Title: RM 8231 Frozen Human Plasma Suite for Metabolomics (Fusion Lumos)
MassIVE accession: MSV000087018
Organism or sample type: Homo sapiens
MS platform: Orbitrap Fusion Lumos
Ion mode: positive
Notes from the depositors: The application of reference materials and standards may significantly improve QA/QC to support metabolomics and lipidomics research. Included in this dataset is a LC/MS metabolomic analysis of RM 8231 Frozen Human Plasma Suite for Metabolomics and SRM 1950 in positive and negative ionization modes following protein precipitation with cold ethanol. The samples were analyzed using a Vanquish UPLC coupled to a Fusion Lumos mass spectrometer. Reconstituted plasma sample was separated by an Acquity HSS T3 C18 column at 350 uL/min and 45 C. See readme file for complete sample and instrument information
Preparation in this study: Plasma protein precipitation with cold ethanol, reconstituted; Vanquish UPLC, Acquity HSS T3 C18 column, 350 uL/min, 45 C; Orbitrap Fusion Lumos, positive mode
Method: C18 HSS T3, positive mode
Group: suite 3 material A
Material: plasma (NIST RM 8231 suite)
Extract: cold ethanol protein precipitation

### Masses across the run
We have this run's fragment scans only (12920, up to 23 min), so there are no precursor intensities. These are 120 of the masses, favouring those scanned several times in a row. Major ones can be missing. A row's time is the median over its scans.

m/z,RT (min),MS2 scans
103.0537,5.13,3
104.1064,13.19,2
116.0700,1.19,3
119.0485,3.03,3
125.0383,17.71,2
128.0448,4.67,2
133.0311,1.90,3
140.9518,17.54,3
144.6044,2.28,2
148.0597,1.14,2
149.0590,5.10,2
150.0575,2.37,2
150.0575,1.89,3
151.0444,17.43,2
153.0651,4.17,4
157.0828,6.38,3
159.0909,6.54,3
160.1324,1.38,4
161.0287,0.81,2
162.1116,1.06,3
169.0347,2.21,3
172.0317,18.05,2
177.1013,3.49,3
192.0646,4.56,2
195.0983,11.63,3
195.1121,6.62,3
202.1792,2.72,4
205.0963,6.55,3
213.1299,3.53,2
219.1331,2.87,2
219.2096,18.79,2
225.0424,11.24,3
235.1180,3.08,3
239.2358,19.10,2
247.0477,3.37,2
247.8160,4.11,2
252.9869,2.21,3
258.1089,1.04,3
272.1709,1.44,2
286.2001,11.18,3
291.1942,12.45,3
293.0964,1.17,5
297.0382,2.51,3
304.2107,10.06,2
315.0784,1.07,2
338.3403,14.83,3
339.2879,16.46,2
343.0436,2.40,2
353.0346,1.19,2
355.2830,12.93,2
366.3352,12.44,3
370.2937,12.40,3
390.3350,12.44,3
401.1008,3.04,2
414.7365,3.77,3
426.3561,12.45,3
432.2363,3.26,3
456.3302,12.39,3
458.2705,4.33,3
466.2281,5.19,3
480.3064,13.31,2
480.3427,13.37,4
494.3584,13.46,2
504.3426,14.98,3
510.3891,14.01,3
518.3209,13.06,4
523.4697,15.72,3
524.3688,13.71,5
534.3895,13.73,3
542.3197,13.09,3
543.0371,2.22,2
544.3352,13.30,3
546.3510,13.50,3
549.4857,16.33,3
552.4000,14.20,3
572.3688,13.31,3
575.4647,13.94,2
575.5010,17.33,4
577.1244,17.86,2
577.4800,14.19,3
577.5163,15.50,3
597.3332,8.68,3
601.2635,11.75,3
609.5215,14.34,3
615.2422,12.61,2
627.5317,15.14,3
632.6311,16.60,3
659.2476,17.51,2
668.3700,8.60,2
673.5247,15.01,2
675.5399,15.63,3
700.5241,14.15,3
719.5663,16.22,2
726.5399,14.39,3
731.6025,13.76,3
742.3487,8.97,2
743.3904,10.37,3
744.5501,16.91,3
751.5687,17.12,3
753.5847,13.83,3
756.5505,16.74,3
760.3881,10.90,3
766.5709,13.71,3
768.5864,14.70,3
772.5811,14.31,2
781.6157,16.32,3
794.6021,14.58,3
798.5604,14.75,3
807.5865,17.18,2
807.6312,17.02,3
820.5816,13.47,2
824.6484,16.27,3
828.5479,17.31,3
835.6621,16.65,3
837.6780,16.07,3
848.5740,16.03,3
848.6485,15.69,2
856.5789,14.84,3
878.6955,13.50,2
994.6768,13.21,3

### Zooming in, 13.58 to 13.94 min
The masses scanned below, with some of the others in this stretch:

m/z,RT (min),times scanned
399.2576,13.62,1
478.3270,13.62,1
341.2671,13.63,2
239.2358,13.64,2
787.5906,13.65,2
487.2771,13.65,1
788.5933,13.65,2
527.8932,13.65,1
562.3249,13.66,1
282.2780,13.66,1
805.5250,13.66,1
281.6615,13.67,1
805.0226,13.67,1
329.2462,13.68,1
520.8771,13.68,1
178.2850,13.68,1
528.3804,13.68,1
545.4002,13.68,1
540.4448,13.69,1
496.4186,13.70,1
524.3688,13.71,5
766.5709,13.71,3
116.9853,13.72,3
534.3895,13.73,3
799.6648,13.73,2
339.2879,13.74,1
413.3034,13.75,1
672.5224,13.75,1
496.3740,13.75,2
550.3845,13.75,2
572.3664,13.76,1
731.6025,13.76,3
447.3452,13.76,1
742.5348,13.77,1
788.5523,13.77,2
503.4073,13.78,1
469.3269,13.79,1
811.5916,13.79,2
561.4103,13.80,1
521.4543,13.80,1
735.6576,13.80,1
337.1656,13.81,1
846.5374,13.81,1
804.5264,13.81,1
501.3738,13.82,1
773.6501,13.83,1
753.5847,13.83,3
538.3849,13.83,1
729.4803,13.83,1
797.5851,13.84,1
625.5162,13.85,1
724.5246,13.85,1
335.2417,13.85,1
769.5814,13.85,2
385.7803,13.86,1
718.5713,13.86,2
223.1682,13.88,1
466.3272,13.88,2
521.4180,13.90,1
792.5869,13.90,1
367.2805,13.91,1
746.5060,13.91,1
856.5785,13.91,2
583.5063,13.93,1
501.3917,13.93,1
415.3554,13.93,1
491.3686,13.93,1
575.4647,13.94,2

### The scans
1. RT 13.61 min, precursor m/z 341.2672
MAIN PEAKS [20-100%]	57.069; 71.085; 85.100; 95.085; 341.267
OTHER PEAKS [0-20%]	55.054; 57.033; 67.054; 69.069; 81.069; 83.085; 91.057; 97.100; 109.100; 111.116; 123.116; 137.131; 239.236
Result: Best ion formula, uncertain: C20H37O4+. The call may need more than this one scan.
Peaks: 55.054 C4H7+; 57.033 C3H5O+; 57.069 C4H9+; 67.054 C5H7+; 69.069 C5H9+; 71.085 C5H11+; 81.069 C6H9+; 83.085 C6H11+; 85.100 C6H13+; 95.085 C7H11+; 97.100 C7H13+; 109.100 C8H13+; 123.116 C9H15+; 341.267 precursor

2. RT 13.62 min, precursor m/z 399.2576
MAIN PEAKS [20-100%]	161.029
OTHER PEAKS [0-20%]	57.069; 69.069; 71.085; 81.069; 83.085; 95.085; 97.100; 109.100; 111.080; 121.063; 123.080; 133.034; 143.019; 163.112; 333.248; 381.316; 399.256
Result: Small ions: 123.080 C8H11O+, 111.080 C7H11O+, 95.085 C7H11+, 83.085 C6H11+, 71.085 C5H11+, 69.069 C5H9+, 57.069 C4H9+. No formula scored well. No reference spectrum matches.

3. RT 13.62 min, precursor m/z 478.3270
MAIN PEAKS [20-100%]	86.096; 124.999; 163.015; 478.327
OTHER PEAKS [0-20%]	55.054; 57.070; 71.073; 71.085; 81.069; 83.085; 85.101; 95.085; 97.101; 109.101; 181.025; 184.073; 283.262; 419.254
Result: A weak lead: LPC 16:0, C24H50NO7P, [M+H-H2O]+.
Peaks: 57.070 C4H9+; 71.085 C5H11+; 85.101 C6H13+; 86.096 C5H12N+; 95.085 C7H11+; 124.999 C2H6O4P+; 163.015 C5H8O4P+; 181.025 C5H10O5P+; 184.073 C5H15NO4P+; 478.327 precursor

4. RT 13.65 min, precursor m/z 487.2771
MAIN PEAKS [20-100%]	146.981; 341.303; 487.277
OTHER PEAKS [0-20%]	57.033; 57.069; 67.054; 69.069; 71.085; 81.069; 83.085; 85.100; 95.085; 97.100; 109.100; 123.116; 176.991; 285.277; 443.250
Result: Ion formula C23H45NaO7P+; adduct and structure open. Likely class: Glycerophospholipids. May be an in-source fragment.
Peaks: 57.069 C4H9+; 71.085 C5H11+; 81.069 C6H9+; 85.100 C6H13+; 95.085 C7H11+; 146.981 C2H5NaO4P+; 176.991 C3H7NaO5P+; 341.303 C21H41O3+; 443.250 C21H41NaO6P+; 487.277 precursor

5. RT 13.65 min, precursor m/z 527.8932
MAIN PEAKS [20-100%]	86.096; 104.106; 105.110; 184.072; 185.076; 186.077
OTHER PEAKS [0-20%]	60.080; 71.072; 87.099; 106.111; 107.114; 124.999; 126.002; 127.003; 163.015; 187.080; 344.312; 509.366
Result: Small ions: 104.106 C5H14NO+, 86.096 C5H12N+, 60.080 C3H10N+. Possible markers: 104.106 (choline). No formula scored well. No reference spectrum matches.

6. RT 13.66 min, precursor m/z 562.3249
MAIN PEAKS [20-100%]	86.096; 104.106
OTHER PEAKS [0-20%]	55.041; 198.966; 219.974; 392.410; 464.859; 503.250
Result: A weak lead: LPC 18:0, C26H54NO7P, [M+K]+.
Peaks: 86.096 C5H12N+; 104.106 C5H14NO+; 503.250 C23H45KO7P+

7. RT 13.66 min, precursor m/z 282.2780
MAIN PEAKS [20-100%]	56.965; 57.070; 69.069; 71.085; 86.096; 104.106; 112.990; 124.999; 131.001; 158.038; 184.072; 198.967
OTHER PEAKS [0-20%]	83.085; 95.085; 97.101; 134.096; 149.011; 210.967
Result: Small ions: 104.106 C5H14NO+, 97.101 C7H13+, 95.085 C7H11+, 86.096 C5H12N+, 83.085 C6H11+, 71.085 C5H11+, 69.069 C5H9+, 57.070 C4H9+. Possible markers: 104.106 (choline). No formula scored well. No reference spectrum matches.

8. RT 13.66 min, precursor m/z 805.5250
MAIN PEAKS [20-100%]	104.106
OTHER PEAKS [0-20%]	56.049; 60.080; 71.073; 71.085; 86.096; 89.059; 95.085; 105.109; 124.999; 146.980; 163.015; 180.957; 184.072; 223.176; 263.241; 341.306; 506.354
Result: Small ions: 104.106 C5H14NO+, 86.096 C5H12N+, 60.080 C3H10N+. Possible markers: 104.106 (choline). No formula scored well. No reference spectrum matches.

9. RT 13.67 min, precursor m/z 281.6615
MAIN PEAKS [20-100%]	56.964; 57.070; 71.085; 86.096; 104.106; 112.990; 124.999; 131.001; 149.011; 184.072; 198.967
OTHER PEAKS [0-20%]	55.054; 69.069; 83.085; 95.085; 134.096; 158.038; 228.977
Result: Small ions: 71.085 C5H11+, 69.069 C5H9+, 57.070 C4H9+, 55.054 C4H7+. No formula scored well. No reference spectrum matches.

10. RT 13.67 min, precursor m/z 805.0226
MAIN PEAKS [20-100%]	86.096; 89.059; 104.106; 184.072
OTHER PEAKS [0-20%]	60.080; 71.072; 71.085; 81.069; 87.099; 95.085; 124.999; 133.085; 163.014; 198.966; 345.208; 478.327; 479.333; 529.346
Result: Small ions: 133.085 C6H13O3+, 104.106 C5H14NO+, 89.059 C4H9O2+, 86.096 C5H12N+, 81.069 C6H9+, 71.085 C5H11+, 60.080 C3H10N+. Possible markers: 104.106 (choline), 89.059 (polyethylene glycol unit). No formula scored well. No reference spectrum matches.

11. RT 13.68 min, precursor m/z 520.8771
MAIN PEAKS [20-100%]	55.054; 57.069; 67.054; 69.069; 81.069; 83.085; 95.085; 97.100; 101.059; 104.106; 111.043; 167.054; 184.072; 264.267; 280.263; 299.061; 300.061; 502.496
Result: Small ions: 111.043 C6H7O2+, 104.106 C5H14NO+, 101.059 C5H9O2+, 97.100 C7H13+, 95.085 C7H11+, 83.085 C6H11+, 81.069 C6H9+, 69.069 C5H9+, 67.054 C5H7+, 57.069 C4H9+, 55.054 C4H7+. Possible markers: 104.106 (choline). No formula scored well. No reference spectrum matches.

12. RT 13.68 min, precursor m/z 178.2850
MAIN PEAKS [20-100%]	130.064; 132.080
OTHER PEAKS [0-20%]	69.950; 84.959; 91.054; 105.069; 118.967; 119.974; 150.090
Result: No formula scored well. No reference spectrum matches.

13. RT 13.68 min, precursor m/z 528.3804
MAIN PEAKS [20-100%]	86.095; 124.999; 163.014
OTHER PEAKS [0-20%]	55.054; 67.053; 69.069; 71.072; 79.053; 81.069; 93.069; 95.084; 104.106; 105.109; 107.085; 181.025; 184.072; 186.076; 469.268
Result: Small ions: 104.106 C5H14NO+, 93.069 C7H9+, 86.095 C5H12N+. No formula scored well. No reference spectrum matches.

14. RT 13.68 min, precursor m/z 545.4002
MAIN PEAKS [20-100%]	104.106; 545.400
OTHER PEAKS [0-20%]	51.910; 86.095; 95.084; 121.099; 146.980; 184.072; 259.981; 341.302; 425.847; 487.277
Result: Small ions: 104.106 C5H14NO+, 86.095 C5H12N+. Possible markers: 104.106 (choline). No formula scored well. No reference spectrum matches.

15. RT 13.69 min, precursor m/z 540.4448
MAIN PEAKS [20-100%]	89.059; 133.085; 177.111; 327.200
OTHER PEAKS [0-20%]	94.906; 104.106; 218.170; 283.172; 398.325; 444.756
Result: [M+NH4]+ of C28H58O8; a weak lead is CCCCCCCCCCCCCCOCCOCCOCCOCCOCCOCCOCCO or something close to it. Likely class: Organooxygen compounds.
Peaks: 283.172 C12H27O7+; 327.200 C14H31O8+

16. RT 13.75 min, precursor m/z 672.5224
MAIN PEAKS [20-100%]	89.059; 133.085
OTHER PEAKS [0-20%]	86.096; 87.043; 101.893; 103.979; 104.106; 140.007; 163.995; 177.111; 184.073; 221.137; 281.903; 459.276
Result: Likely formula C34H70O11 ([M+NH4]+, ion C34H74NO11+). Likely class: Organooxygen compounds.
Candidates for C34H70O11 [M+NH4]+, with the chance of each: CCCCCCCCCCCCCCOCCOCCOCCOCCOCCOCCOCCOCCOCCOCCO (0.28); CCCCCCCCCCCCC(C)OCCOCCOCCOCCOCCOCCOCCOCCOCCOCCO (in silico) (0.05); something else (0.67)
Peaks: 87.043 C4H7O2+; 89.059 C4H9O2+; 133.085 C6H13O3+; 177.111 C8H17O4+; 221.137 C10H21O5+; 459.276 C20H43O11+

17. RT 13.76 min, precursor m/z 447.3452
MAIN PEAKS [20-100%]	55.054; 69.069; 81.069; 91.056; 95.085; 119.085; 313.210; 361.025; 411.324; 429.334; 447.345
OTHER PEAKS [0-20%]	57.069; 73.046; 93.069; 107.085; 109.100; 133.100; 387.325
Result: Ion formula C28H47O4+; adduct and structure open.
Peaks: 55.054 C4H7+; 57.069 C4H9+; 69.069 C5H9+; 81.069 C6H9+; 93.069 C7H9+; 95.085 C7H11+; 107.085 C8H11+; 109.100 C8H13+; 119.085 C9H11+; 133.100 C10H13+; 411.324 C28H43O2+; 429.334 C28H45O3+; 447.345 precursor

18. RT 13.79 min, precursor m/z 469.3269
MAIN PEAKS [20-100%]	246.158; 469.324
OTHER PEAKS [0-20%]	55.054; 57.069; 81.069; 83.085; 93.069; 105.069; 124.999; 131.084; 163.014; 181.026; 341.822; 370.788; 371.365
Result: Ion formula C28H46NaO4+; adduct and structure open. This ion alone may not settle the call.
Peaks: 55.054 C4H7+; 57.069 C4H9+; 81.069 C6H9+; 83.085 C6H11+; 93.069 C7H9+; 105.069 C8H9+; 131.084 C10H11+; 469.324 precursor

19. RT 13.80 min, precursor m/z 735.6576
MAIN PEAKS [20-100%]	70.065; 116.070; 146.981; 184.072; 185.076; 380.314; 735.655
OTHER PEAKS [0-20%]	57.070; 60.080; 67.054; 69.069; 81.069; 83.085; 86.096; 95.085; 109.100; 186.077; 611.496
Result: Small ions: 116.070 C5H10NO2+, 109.100 C8H13+, 95.085 C7H11+, 86.096 C5H12N+, 83.085 C6H11+, 81.069 C6H9+, 70.065 C4H8N+, 69.069 C5H9+, 67.054 C5H7+, 60.080 C3H10N+, 57.070 C4H9+. Possible markers: 70.065 (proline immonium). No formula scored well. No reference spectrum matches.

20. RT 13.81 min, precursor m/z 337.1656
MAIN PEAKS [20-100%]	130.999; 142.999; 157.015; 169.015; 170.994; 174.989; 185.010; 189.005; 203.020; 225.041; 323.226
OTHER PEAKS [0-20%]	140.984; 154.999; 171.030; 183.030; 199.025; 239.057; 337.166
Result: Reads as nickel adduct ion (NiC18H31O2+).

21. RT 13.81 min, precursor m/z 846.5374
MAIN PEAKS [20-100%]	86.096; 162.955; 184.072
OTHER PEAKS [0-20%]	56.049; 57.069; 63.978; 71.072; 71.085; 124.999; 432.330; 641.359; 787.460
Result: Small ions: 86.096 C5H12N+, 71.085 C5H11+, 57.069 C4H9+, 56.049 C3H6N+. No formula scored well. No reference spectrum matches.

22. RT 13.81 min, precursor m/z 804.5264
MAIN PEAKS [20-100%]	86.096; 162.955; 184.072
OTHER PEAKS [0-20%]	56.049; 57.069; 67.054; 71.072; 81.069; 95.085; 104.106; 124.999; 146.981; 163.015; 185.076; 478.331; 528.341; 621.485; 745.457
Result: Small ions: 104.106 C5H14NO+, 95.085 C7H11+, 86.096 C5H12N+, 81.069 C6H9+, 67.054 C5H7+, 57.069 C4H9+, 56.049 C3H6N+. No formula scored well. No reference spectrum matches.

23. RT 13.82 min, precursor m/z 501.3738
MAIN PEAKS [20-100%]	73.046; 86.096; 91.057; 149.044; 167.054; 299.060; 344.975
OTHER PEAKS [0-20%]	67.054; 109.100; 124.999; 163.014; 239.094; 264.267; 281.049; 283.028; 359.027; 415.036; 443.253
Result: Likely siloxane background ion.

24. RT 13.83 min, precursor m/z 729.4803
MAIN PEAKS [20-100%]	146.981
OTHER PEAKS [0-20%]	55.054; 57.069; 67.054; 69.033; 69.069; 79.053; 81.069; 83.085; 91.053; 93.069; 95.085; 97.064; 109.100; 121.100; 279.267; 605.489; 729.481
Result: Small ions: 121.100 C9H13+, 109.100 C8H13+, 97.064 C6H9O+, 95.085 C7H11+, 93.069 C7H9+, 91.053 C7H7+, 83.085 C6H11+, 81.069 C6H9+, 79.053 C6H7+, 69.069 C5H9+, 69.033 C4H5O+, 67.054 C5H7+, 57.069 C4H9+, 55.054 C4H7+. No formula scored well. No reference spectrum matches.

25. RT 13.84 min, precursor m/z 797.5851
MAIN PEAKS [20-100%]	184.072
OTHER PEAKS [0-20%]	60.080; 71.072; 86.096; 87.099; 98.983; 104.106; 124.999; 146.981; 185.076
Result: Best ion formula, uncertain: C45H83NO8P+.

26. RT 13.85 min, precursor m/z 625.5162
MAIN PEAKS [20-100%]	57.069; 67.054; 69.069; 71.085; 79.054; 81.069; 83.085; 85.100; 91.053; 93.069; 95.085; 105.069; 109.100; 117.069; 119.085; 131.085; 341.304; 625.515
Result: Likely formula C41H70O5 ([M+H-H2O]+, ion C41H69O4+). Likely class: Glycerolipids.
Peaks: 57.069 C4H9+; 67.054 C5H7+; 69.069 C5H9+; 71.085 C5H11+; 79.054 C6H7+; 81.069 C6H9+; 83.085 C6H11+; 85.100 C6H13+; 91.053 C7H7+; 93.069 C7H9+; 95.085 C7H11+; 105.069 C8H9+; 109.100 C8H13+; 117.069 C9H9+; 119.085 C9H11+; 131.085 C10H11+; 625.515 precursor

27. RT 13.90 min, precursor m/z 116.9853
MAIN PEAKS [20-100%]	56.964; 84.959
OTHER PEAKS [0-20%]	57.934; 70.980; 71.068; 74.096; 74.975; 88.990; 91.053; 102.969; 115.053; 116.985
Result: Likely inorganic or metal-containing ion.

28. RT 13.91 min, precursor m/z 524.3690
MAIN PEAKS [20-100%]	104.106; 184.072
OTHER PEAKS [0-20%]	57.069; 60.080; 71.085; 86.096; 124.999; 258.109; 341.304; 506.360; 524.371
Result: This mass peaks at the same time as that of scan 6, and together they fit one molecule, C26H54NO7P, as [M+K]+ there and [M+H]+ here. lysophosphatidylcholine; LPC 18:0; C26H54NO7P; [M+H]+. Branching and the place of the chain on the backbone are not determined.
Peaks: 60.080 C3H10N+; 86.096 C5H12N+; 104.106 C5H14NO+; 124.999 C2H6O4P+; 184.072 C5H15NO4P+; 524.371 precursor

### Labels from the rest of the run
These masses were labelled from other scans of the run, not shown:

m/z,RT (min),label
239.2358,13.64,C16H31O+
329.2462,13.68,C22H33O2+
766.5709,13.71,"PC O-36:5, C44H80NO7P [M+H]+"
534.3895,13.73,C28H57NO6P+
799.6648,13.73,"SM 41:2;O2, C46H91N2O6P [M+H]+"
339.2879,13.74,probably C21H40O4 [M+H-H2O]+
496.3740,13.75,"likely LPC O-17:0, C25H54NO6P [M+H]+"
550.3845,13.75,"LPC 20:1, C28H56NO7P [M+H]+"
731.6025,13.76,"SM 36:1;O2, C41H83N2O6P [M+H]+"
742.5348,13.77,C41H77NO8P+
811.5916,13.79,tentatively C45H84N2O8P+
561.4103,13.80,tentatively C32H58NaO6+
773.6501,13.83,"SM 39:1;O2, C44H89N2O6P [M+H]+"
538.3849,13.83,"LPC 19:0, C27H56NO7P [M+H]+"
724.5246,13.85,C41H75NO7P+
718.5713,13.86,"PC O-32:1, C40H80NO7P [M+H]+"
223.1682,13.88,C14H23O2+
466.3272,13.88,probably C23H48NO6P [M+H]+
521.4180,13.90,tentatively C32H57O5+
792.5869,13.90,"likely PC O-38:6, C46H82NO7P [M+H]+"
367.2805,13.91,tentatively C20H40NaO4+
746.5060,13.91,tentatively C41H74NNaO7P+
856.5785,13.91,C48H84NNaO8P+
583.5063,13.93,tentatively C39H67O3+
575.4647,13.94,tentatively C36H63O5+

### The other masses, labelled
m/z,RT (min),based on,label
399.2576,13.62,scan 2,unknown
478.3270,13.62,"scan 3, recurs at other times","tentatively LPC 16:0, C24H50NO7P [M+H-H2O]+ (perhaps background, or a peak's tail)"
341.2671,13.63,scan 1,tentatively C20H37O4+
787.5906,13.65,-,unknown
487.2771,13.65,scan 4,C23H45NaO7P+
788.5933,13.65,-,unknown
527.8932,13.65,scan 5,unknown
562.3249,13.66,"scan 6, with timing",probably [M+K]+ of the molecule that gives 524.3688 (LPC 18:0)
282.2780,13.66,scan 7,unknown
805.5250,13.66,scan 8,unknown
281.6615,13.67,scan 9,unknown
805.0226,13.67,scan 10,unknown
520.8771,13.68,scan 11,unknown
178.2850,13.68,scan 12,unknown
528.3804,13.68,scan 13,unknown
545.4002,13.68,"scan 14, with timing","probably [M+Na]+ of the molecule that gives 540.4448 (tentatively CCCCCCCCCCCCCCOCCOCCOCCOCCOCCOCCOCCO or an isomer), usually a lab contaminant"
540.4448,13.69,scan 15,"tentatively CCCCCCCCCCCCCCOCCOCCOCCOCCOCCOCCOCCO or an isomer, C28H58O8 [M+NH4]+, usually a lab contaminant"
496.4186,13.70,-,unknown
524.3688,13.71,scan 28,"LPC 18:0, C26H54NO7P [M+H]+"
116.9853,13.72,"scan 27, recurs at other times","probably an inorganic or metal-containing ion (perhaps background, or a peak's tail)"
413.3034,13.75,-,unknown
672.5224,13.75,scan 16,probably C34H70O11 [M+NH4]+
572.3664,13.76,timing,probably [M+Na]+ of the molecule that gives 550.3845 (LPC 20:1)
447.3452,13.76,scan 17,C28H47O4+
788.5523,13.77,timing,probably [M+Na]+ of the molecule that gives 766.5709 (PC O-36:5)
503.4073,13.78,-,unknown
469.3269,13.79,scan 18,probably C28H46NaO4+
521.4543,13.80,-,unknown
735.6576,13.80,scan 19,unknown
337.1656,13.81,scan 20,probably a nickel adduct ion
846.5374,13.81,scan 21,unknown
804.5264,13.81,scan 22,unknown
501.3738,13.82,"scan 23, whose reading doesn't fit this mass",unknown
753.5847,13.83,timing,probably [M+Na]+ of the molecule that gives 731.6025 (SM 36:1;O2)
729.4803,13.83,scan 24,unknown
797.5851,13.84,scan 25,perhaps an isotope peak of C45H83NO8P+
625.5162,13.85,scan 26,probably C41H70O5 [M+H-H2O]+
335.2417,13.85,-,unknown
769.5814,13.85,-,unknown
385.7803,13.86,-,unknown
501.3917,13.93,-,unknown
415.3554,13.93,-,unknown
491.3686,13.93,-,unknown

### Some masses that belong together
- At 13.69 min, 2 masses probably come from one molecule, tentatively CCCCCCCCCCCCCCOCCOCCOCCOCCOCCOCCOCCO or an isomer (C28H58O8), usually a lab contaminant: 540.4448 [M+NH4]+ and 545.4002 [M+Na]+.
- At 13.71 min, 2 masses probably come from one molecule, LPC 18:0 (C26H54NO7P): 524.3688 [M+H]+ and 562.3249 [M+K]+.
- At 13.71 min, 2 masses probably come from one molecule, PC O-36:5 (C44H80NO7P): 766.5709 [M+H]+ and 788.5523 [M+Na]+.
- At 13.75 min, 2 masses probably come from one molecule, LPC 20:1 (C28H56NO7P): 550.3845 [M+H]+ and 572.3664 [M+Na]+.
- At 13.76 min, 2 masses probably come from one molecule, SM 36:1;O2 (C41H83N2O6P): 731.6025 [M+H]+ and 753.5847 [M+Na]+.